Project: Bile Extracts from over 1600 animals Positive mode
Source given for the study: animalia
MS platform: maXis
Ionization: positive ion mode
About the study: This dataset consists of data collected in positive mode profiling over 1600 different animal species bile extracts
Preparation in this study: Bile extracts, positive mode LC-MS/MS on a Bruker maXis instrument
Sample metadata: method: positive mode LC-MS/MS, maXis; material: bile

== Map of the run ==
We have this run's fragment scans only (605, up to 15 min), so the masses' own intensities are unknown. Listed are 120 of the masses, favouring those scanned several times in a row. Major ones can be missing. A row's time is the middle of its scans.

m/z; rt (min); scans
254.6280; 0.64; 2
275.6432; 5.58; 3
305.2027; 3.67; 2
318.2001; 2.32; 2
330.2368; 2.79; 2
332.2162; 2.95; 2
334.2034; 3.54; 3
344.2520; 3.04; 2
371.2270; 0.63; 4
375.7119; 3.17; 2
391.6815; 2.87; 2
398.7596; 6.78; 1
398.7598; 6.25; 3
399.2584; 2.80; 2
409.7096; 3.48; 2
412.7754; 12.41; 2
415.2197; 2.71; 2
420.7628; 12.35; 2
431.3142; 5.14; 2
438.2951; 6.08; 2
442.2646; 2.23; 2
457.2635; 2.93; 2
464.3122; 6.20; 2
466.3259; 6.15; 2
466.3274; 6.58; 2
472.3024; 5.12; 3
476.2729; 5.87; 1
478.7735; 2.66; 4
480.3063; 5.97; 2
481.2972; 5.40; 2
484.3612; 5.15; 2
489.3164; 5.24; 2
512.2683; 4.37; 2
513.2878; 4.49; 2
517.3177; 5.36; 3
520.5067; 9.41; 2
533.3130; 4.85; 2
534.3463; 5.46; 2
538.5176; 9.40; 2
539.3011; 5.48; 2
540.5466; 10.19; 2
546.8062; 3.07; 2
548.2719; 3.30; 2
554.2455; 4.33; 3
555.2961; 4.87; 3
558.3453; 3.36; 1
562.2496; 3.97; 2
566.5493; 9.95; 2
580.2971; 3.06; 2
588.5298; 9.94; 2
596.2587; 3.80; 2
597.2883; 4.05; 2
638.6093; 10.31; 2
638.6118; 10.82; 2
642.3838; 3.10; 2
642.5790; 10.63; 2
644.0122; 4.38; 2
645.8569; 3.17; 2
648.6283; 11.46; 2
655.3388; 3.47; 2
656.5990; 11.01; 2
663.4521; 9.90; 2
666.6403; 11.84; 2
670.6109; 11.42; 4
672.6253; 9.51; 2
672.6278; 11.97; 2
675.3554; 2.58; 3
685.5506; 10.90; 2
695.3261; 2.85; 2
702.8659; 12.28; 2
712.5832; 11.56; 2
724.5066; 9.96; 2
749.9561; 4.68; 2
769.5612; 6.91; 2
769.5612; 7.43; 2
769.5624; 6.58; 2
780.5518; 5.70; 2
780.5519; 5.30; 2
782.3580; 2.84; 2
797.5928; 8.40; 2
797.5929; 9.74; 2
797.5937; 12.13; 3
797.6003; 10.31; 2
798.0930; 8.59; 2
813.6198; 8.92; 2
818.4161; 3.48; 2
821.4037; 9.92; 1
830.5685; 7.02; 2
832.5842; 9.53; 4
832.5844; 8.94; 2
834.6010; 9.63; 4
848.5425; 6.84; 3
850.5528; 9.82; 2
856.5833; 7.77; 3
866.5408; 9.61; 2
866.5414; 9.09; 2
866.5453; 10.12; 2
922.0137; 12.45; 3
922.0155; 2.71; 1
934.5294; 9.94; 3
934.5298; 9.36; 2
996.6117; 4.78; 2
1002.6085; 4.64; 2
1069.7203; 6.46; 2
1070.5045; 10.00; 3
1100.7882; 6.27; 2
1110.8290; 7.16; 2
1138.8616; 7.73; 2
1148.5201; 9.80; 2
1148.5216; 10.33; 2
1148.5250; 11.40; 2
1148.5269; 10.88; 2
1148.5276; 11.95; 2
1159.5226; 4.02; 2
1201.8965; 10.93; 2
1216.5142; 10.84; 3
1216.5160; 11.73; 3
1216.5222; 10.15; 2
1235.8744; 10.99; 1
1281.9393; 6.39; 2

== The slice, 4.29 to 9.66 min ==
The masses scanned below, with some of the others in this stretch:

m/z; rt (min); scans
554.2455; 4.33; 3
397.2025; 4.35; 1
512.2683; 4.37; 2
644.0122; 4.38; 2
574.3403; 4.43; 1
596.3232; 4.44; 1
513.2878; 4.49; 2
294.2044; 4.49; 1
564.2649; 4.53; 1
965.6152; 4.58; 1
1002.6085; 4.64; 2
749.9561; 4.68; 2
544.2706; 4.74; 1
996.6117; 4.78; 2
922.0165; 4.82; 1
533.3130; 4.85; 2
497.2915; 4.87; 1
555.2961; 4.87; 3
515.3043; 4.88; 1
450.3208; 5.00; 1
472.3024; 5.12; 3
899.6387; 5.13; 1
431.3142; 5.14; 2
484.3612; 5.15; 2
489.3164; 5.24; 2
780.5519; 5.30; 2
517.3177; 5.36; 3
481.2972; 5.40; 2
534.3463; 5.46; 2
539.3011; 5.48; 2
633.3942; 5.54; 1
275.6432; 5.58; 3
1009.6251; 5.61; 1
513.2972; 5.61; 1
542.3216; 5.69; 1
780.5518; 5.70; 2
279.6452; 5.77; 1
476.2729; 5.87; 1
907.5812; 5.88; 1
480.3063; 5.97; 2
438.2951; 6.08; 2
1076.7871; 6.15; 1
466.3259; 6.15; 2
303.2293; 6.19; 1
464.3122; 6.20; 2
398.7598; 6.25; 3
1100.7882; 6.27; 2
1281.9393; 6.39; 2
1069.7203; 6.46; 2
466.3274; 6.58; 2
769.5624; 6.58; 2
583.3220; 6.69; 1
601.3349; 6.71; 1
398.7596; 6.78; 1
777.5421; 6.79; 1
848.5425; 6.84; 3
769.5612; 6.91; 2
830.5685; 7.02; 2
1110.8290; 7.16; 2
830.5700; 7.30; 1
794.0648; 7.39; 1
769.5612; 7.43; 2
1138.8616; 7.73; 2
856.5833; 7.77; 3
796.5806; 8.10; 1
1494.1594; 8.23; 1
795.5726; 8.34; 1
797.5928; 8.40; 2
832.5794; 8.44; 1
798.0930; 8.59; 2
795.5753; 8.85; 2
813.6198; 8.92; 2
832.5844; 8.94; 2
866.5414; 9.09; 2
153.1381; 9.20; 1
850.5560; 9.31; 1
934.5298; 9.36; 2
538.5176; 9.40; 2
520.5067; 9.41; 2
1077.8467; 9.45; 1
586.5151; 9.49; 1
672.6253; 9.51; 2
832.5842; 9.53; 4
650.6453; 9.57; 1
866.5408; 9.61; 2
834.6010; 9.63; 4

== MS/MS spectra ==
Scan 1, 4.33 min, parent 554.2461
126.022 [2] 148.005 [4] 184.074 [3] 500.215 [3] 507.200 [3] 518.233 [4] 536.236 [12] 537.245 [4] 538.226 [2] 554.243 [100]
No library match. Candidate ion formulas, none certain: C25H42NNaO9P+ 0.21. Neutral losses: H2O to 536.236, 3 H2O to 500.215.

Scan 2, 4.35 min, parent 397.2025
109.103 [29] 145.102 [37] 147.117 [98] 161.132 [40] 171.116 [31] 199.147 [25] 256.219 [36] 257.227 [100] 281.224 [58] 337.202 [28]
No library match. Formula: undetermined. By mass alone: 171.116 C13H15+, 161.132 C12H17+, 147.117 C11H15+, 145.102 C11H13+.

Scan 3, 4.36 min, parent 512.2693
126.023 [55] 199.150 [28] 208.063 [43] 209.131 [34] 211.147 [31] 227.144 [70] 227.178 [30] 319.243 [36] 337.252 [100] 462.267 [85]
Best ion formula, uncertain: C26H42NO7S+.
Peak assignments: 337.252: C24H33O+; 227.178: C17H23+; 227.144: C16H19O+; 211.147: C16H19+; 209.131: C16H17+; 208.063: C7H14NO4S+; 199.150: C12H23S+

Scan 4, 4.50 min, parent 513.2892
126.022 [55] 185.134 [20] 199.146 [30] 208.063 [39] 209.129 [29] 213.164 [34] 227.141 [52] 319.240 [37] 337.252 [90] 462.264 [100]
Best ion formula, uncertain: C27H45O7S+. Likely class: Steroids and steroid derivatives. This scan alone may not settle the call.
Peak assignments: 337.252: C24H33O+; 319.240: C24H31+; 227.141: C16H19O+; 213.164: C16H21+; 199.146: C15H19+; 185.134: C11H21S+
Possible structures for C27H48O9S [M+H-2H2O]+ (probability): 5beta-scymnol sulfate, CC(CCC(O)C(CO)COS(=O)(=O)O)C1CCC2C3C(O)CC4CC(O)CCC4(C)C3CC(O)C12C 32%; other 68%

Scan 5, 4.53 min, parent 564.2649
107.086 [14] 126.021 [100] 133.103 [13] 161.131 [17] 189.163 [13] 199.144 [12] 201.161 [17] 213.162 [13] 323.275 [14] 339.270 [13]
Likely formula C26H45NO8S2 ([M+H]+, ion C26H46NO8S2+). Likely class: Steroids and steroid derivatives.
Peak assignments: 339.270: C21H39OS+; 213.162: C16H21+; 189.163: C14H21+; 161.131: C12H17+; 126.021: C2H8NO3S+; 107.086: C8H11+
Possible structures for C26H45NO8S2 [M+H]+ (probability): taurolithocholate sulfate, CC(CCC(=O)NCCS(=O)(=O)O)C1CCC2C3CCC4CC(OS(=O)(=O)O)CCC4(C)C3CCC12C 47%; CC(CCC(=O)NCCS(=O)(=O)O)C1CCC2C3C(O)CC4CC(S(=O)(=O)O)CCC4(C)C3CCC12C 15%; other 38%

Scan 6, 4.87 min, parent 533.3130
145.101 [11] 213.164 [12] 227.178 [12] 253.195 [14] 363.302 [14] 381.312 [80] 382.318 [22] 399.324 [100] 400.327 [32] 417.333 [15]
Ion formula C27H49O8S+; adduct and structure open. Some main peaks are unassigned, so the spectrum may be mixed.

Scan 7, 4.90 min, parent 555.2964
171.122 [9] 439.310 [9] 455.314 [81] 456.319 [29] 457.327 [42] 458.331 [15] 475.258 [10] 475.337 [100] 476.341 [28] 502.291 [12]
Likely formula C27H48O8S ([M+Na]+, ion C27H48NaO8S+). Likely class: Steroids and steroid derivatives.
Peak assignments: 475.337: C27H48NaO5+ loss of SO3; 457.327: C27H46NaO4+ loss of H2O4S

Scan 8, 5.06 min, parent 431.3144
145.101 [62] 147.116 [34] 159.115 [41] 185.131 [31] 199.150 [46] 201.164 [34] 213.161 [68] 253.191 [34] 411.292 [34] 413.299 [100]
Ion formula C27H43O4+; adduct and structure open. This scan alone may not settle the call.

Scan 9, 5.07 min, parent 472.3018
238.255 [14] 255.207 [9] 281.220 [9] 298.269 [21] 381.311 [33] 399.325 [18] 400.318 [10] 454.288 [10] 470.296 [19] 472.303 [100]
Best ion formula, uncertain: C26H43NNaO5+.

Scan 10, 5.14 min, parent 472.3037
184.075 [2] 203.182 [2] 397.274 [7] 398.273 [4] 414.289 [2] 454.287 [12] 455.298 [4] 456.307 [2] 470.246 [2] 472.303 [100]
Best ion formula, uncertain: C26H43NNaO5+.

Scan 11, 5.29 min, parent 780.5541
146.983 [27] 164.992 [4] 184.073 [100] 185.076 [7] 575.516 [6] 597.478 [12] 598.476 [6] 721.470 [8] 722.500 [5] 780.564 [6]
Best ion formula, uncertain: C42H80NNaO8P+. Likely class: Glycerophospholipids.
Peak assignments: 164.992: C2H7NaO5P+; 146.983: C2H5NaO4P+

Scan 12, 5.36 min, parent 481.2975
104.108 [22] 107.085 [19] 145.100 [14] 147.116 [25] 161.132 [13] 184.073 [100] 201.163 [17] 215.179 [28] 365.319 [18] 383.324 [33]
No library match. Formula: undetermined. Neutral losses: H3PO4 to 383.324. By mass alone: 161.132 C12H17+, 147.116 C11H15+, 145.100 C11H13+, 107.085 C8H11+, 104.108 C5H14NO+. Possible markers: 104.108 (choline).

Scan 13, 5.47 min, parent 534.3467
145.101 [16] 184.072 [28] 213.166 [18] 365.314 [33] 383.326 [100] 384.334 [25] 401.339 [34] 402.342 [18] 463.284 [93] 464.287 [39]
Likely formula C27H48O7S ([M+NH4]+, ion C27H52NO7S+).

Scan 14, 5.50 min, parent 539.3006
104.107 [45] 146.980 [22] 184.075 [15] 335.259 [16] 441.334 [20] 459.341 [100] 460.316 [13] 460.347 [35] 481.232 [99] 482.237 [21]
Elutes with scan 13, and together they fit one molecule, C27H48O7S, as [M+NH4]+ there and [M+Na]+ here. So this ion is probably C27H48NaO7S+.

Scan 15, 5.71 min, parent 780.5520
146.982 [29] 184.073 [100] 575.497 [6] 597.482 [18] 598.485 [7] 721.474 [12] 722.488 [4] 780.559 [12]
Best ion formula, uncertain: C42H80NNaO8P+. Likely class: Glycerophospholipids.
Peak assignments: 780.559: precursor; 721.474: C39H71NaO8P+ loss of C3H9N; 146.982: C2H5NaO4P+

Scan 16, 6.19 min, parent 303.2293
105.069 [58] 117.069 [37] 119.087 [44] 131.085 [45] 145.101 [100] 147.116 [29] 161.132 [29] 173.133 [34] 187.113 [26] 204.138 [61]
Ion formula C20H31O2+; adduct and structure open.
Peak assignments: 187.113: C13H15O+; 173.133: C13H17+; 161.132: C12H17+; 147.116: C11H15+; 145.101: C11H13+; 131.085: C10H11+; 117.069: C9H9+; 105.069: C8H9+

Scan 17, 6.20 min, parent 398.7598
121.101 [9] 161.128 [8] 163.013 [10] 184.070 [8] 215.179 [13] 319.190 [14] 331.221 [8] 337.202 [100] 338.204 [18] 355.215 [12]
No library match. Formula: undetermined. By mass alone: 121.101 C9H13+.

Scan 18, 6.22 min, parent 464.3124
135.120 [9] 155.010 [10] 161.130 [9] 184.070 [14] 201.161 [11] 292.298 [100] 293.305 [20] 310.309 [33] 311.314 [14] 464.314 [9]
Likely the lipid LPE O-18:2 (C23H46NO6P, [M+H]+).
Peak assignments: 464.314: precursor; 310.309: C20H40NO+; 292.298: C20H38N+; 155.010: C3H8O5P+

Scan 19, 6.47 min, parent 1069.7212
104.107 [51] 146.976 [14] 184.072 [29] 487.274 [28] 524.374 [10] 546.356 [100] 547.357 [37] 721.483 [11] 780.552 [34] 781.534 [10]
Ion formula C52H108N2NaO14P2+; adduct and structure open.

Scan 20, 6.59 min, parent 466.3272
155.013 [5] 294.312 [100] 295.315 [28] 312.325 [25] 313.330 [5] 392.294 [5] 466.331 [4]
Ion formula C23H49NO6P+; adduct and structure open. This scan alone may not settle the call.

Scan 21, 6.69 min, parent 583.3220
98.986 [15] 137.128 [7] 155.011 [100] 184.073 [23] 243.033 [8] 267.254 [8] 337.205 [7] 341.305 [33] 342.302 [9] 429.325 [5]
Likely the lipid LPI 18:0 (C27H53O12P, [M+H-H2O]+).
Peak assignments: 341.305: C21H41O3+; 155.011: C3H8O5P+

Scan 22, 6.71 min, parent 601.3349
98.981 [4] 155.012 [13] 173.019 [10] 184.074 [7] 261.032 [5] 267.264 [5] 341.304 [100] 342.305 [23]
Likely the lipid LPI 18:0 (C27H53O12P, [M+H]+).
Peak assignments: 341.304: C21H41O3+

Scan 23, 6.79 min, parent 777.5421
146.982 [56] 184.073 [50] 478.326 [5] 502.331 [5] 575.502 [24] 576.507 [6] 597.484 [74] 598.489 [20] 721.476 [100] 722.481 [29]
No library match. Formula: undetermined. Neutral losses: C4H8 to 721.476, C6H12O6 to 597.484.

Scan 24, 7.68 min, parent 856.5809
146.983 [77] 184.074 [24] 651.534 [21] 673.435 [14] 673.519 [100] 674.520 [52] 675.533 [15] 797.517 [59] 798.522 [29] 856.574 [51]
Likely formula C48H84NO8P ([M+Na]+, ion C48H84NNaO8P+). Likely class: Glycerophospholipids.
Peak assignments: 856.574: precursor; 146.983: C2H5NaO4P+

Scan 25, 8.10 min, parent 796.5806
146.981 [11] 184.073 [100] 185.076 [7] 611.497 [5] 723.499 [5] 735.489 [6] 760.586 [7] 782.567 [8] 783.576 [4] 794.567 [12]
Best ion formula, uncertain: C45H83NO8P+.
Peak assignments: 782.567: C44H81NO8P+ loss of CH2; 723.499: C41H72O8P+ loss of C4H11N; 611.497: C33H72O7P+; 184.073: C5H15NO4P+

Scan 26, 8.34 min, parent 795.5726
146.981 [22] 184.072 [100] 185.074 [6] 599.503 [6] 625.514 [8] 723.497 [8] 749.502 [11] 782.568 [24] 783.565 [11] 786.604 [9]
Best ion formula, uncertain: C45H81NO8P+.

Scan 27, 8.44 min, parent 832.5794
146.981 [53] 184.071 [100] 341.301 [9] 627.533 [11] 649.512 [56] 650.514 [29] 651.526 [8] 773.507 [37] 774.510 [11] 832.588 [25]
Best ion formula, uncertain: C46H84NNaO8P+. Likely class: Glycerophospholipids.
Peak assignments: 832.588: precursor; 773.507: C43H75NaO8P+ loss of C3H9N; 146.981: C2H5NaO4P+

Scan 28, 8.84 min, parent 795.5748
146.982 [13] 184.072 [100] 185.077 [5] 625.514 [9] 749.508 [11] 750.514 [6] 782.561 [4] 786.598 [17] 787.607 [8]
Best ion formula, uncertain: C45H81NO8P+.

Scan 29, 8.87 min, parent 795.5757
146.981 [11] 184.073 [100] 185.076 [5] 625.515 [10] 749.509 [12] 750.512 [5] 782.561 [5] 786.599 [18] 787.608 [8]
Best ion formula, uncertain: C45H81NO8P+.

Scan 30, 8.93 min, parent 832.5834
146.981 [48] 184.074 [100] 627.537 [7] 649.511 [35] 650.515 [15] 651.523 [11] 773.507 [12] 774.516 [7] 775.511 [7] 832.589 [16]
Best ion formula, uncertain: C46H84NNaO8P+. Likely class: Glycerophospholipids.
Peak assignments: 832.589: precursor; 773.507: C43H75NaO8P+ loss of C3H9N; 146.981: C2H5NaO4P+

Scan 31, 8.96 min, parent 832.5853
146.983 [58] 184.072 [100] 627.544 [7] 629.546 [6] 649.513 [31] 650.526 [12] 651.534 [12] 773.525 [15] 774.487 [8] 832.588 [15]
Likely the lipid PC 40:7 (C48H82NO8P, [M+H]+).
Peak assignments: 832.588: precursor; 629.546: C41H73O4+; 184.072: C5H15NO4P+

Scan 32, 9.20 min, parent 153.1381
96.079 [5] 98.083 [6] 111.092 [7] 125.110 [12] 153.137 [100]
Ion formula C9H17N2+; adduct and structure open. This scan alone may not settle the call.

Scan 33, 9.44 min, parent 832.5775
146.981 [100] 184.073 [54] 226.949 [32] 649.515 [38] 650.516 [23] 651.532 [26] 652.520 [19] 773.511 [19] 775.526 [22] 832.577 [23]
Best ion formula, uncertain: C48H83NO8P+.
Peak assignments: 832.577: precursor; 775.526: C45H76O8P+ loss of C3H7N; 773.511: C45H74O8P+ loss of C3H9N; 650.516: C42H68NO4+; 184.073: C5H15NO4P+

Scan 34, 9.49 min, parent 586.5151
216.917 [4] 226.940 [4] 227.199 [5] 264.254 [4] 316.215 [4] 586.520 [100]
Ion formula C36H69NNaO3+; adduct and structure open. Another ion of the same compound would help confirm this.

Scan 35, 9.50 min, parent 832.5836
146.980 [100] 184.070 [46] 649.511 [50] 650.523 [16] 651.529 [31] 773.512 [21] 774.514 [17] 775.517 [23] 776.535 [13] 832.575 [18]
Best ion formula, uncertain: C48H83NO8P+. Likely class: Glycerophospholipids. This scan alone may not settle the call.
Peak assignments: 832.575: precursor; 775.517: C44H74NO8P+•; 774.514: C45H75O8P+•; 773.512: C45H74O8P+ loss of C3H9N

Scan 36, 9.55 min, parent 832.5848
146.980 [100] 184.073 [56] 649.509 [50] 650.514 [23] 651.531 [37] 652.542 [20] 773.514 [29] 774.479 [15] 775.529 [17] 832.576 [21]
Best ion formula, uncertain: C48H83NO8P+. Likely class: Glycerophospholipids.
Peak assignments: 832.576: precursor; 775.529: C45H76O8P+ loss of C3H7N; 773.514: C45H74O8P+ loss of C3H9N; 184.073: C5H15NO4P+

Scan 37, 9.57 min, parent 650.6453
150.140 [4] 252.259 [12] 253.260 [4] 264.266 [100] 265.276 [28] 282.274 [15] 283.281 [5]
Ion formula C42H84NO3+; adduct and structure open. This scan alone may not settle the call. Some main peaks are unassigned, so the spectrum may be mixed.

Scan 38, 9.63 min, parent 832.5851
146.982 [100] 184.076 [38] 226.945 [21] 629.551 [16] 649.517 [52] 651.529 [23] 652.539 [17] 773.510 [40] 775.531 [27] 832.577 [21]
Best ion formula, uncertain: C48H83NO8P+. Likely class: Glycerophospholipids.
Peak assignments: 832.577: precursor; 775.531: C45H76O8P+ loss of C3H7N; 773.510: C45H74O8P+ loss of C3H9N; 629.551: C41H73O4+; 184.076: C12H10NO+

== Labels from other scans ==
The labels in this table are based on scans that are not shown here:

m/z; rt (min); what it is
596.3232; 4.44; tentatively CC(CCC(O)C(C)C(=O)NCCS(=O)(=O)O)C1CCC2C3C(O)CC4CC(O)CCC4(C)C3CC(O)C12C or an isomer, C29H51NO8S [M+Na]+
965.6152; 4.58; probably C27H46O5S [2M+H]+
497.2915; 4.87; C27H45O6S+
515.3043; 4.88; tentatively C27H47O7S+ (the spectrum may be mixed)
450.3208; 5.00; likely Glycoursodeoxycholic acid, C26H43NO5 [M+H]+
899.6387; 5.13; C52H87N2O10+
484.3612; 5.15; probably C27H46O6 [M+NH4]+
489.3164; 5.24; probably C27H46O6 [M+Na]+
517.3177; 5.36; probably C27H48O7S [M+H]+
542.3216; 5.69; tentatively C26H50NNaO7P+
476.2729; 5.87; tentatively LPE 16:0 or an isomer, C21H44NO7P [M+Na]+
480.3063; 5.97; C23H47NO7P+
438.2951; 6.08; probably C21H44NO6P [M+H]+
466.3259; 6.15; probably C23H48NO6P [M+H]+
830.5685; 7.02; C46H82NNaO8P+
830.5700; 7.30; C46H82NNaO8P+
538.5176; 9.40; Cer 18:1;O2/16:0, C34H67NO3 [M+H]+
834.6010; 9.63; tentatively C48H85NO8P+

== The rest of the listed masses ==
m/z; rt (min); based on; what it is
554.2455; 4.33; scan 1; unknown
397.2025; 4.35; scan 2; unknown
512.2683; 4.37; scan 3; tentatively C26H42NO7S+
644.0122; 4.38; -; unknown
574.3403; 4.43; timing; probably [M+H]+ of the molecule that gives 596.3232 (C29H51NO8S)
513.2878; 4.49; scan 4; tentatively C27H45O7S+
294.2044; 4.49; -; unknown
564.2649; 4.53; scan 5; probably C26H45NO8S2 [M+H]+
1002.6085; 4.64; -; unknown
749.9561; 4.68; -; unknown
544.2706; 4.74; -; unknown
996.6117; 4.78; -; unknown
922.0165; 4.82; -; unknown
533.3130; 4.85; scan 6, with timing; probably [M+H]+ of the molecule that gives 555.2961 (C27H48O8S)
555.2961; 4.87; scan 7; probably C27H48O8S [M+Na]+
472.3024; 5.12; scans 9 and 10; tentatively C26H43NNaO5+
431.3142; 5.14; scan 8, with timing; probably [M+H-2H2O]+ of the molecule that gives 484.3612 (C27H46O6)
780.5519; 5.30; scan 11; tentatively C42H80NNaO8P+
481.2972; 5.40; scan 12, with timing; probably [M+H-2H2O]+ of the molecule that gives 534.3463 (C27H48O7S)
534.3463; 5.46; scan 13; probably C27H48O7S [M+NH4]+
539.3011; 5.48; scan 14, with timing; probably [M+Na]+ of the molecule that gives 534.3463 (C27H48O7S)
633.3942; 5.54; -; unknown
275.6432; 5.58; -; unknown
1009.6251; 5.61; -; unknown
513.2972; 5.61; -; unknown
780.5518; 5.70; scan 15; tentatively C42H80NNaO8P+
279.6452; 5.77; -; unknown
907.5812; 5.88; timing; probably [2M+H]+ of the molecule that gives 476.2729 (tentatively LPE 16:0 or an isomer)
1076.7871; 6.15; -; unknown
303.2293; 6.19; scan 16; C20H31O2+
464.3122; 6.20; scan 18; likely LPE O-18:2, C23H46NO6P [M+H]+
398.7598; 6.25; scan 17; unknown
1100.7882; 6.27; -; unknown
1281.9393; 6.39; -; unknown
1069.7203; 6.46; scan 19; probably C52H108N2NaO14P2+
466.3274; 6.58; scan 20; probably C23H49NO6P+
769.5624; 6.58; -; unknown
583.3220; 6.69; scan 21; likely LPI 18:0, C27H53O12P [M+H-H2O]+
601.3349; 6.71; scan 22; likely LPI 18:0, C27H53O12P [M+H]+
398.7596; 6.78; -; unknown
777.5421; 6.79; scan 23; unknown
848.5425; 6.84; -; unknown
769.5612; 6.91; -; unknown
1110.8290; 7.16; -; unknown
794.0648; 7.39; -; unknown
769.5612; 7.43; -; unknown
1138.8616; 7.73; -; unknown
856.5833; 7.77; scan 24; probably C48H84NO8P [M+Na]+
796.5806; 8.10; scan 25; tentatively C45H83NO8P+
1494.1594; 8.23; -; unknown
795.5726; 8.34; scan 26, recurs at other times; perhaps an isotope peak of C45H81NO8P+ (perhaps background, or a peak's tail)
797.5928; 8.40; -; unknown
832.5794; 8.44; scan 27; tentatively C46H84NNaO8P+
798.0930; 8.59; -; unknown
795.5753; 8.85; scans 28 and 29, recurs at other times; perhaps an isotope peak of C45H81NO8P+ (perhaps background, or a peak's tail)
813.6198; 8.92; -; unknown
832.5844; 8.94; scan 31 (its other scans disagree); likely PC 40:7, C48H82NO8P [M+H]+
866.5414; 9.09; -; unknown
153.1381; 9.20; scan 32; probably C9H17N2+
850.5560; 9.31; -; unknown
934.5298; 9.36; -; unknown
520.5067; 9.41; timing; probably [M+H-H2O]+ of the molecule that gives 538.5176 (Cer 18:1;O2/16:0)
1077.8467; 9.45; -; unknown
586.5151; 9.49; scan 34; probably C36H69NNaO3+
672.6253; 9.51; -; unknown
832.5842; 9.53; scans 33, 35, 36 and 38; tentatively C48H83NO8P+
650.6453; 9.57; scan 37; probably C42H84NO3+ (the spectrum may be mixed)
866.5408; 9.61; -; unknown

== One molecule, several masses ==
- At 4.44 min, 2 masses probably come from one molecule, tentatively CC(CCC(O)C(C)C(=O)NCCS(=O)(=O)O)C1CCC2C3C(O)CC4CC(O)CCC4(C)C3CC(O)C12C or an isomer (C29H51NO8S): 596.3232 [M+Na]+ and 574.3403 [M+H]+.
- At 4.87 min, 2 masses probably come from one molecule, C27H48O8S: 555.2961 [M+Na]+ and 533.3130 [M+H]+.
- At 5.15 min, 2 masses probably come from one molecule, C27H46O6: 484.3612 [M+NH4]+ and 431.3142 [M+H-2H2O]+.
- At 5.46 min, 3 masses probably come from one molecule, C27H48O7S: 534.3463 [M+NH4]+, 539.3011 [M+Na]+ and 481.2972 [M+H-2H2O]+.
- At 5.87 min, 2 masses probably come from one molecule, tentatively LPE 16:0 or an isomer (C21H44NO7P): 476.2729 [M+Na]+ and 907.5812 [2M+H]+.
- At 9.40 min, 2 masses probably come from one molecule, Cer 18:1;O2/16:0 (C34H67NO3): 538.5176 [M+H]+ and 520.5067 [M+H-H2O]+.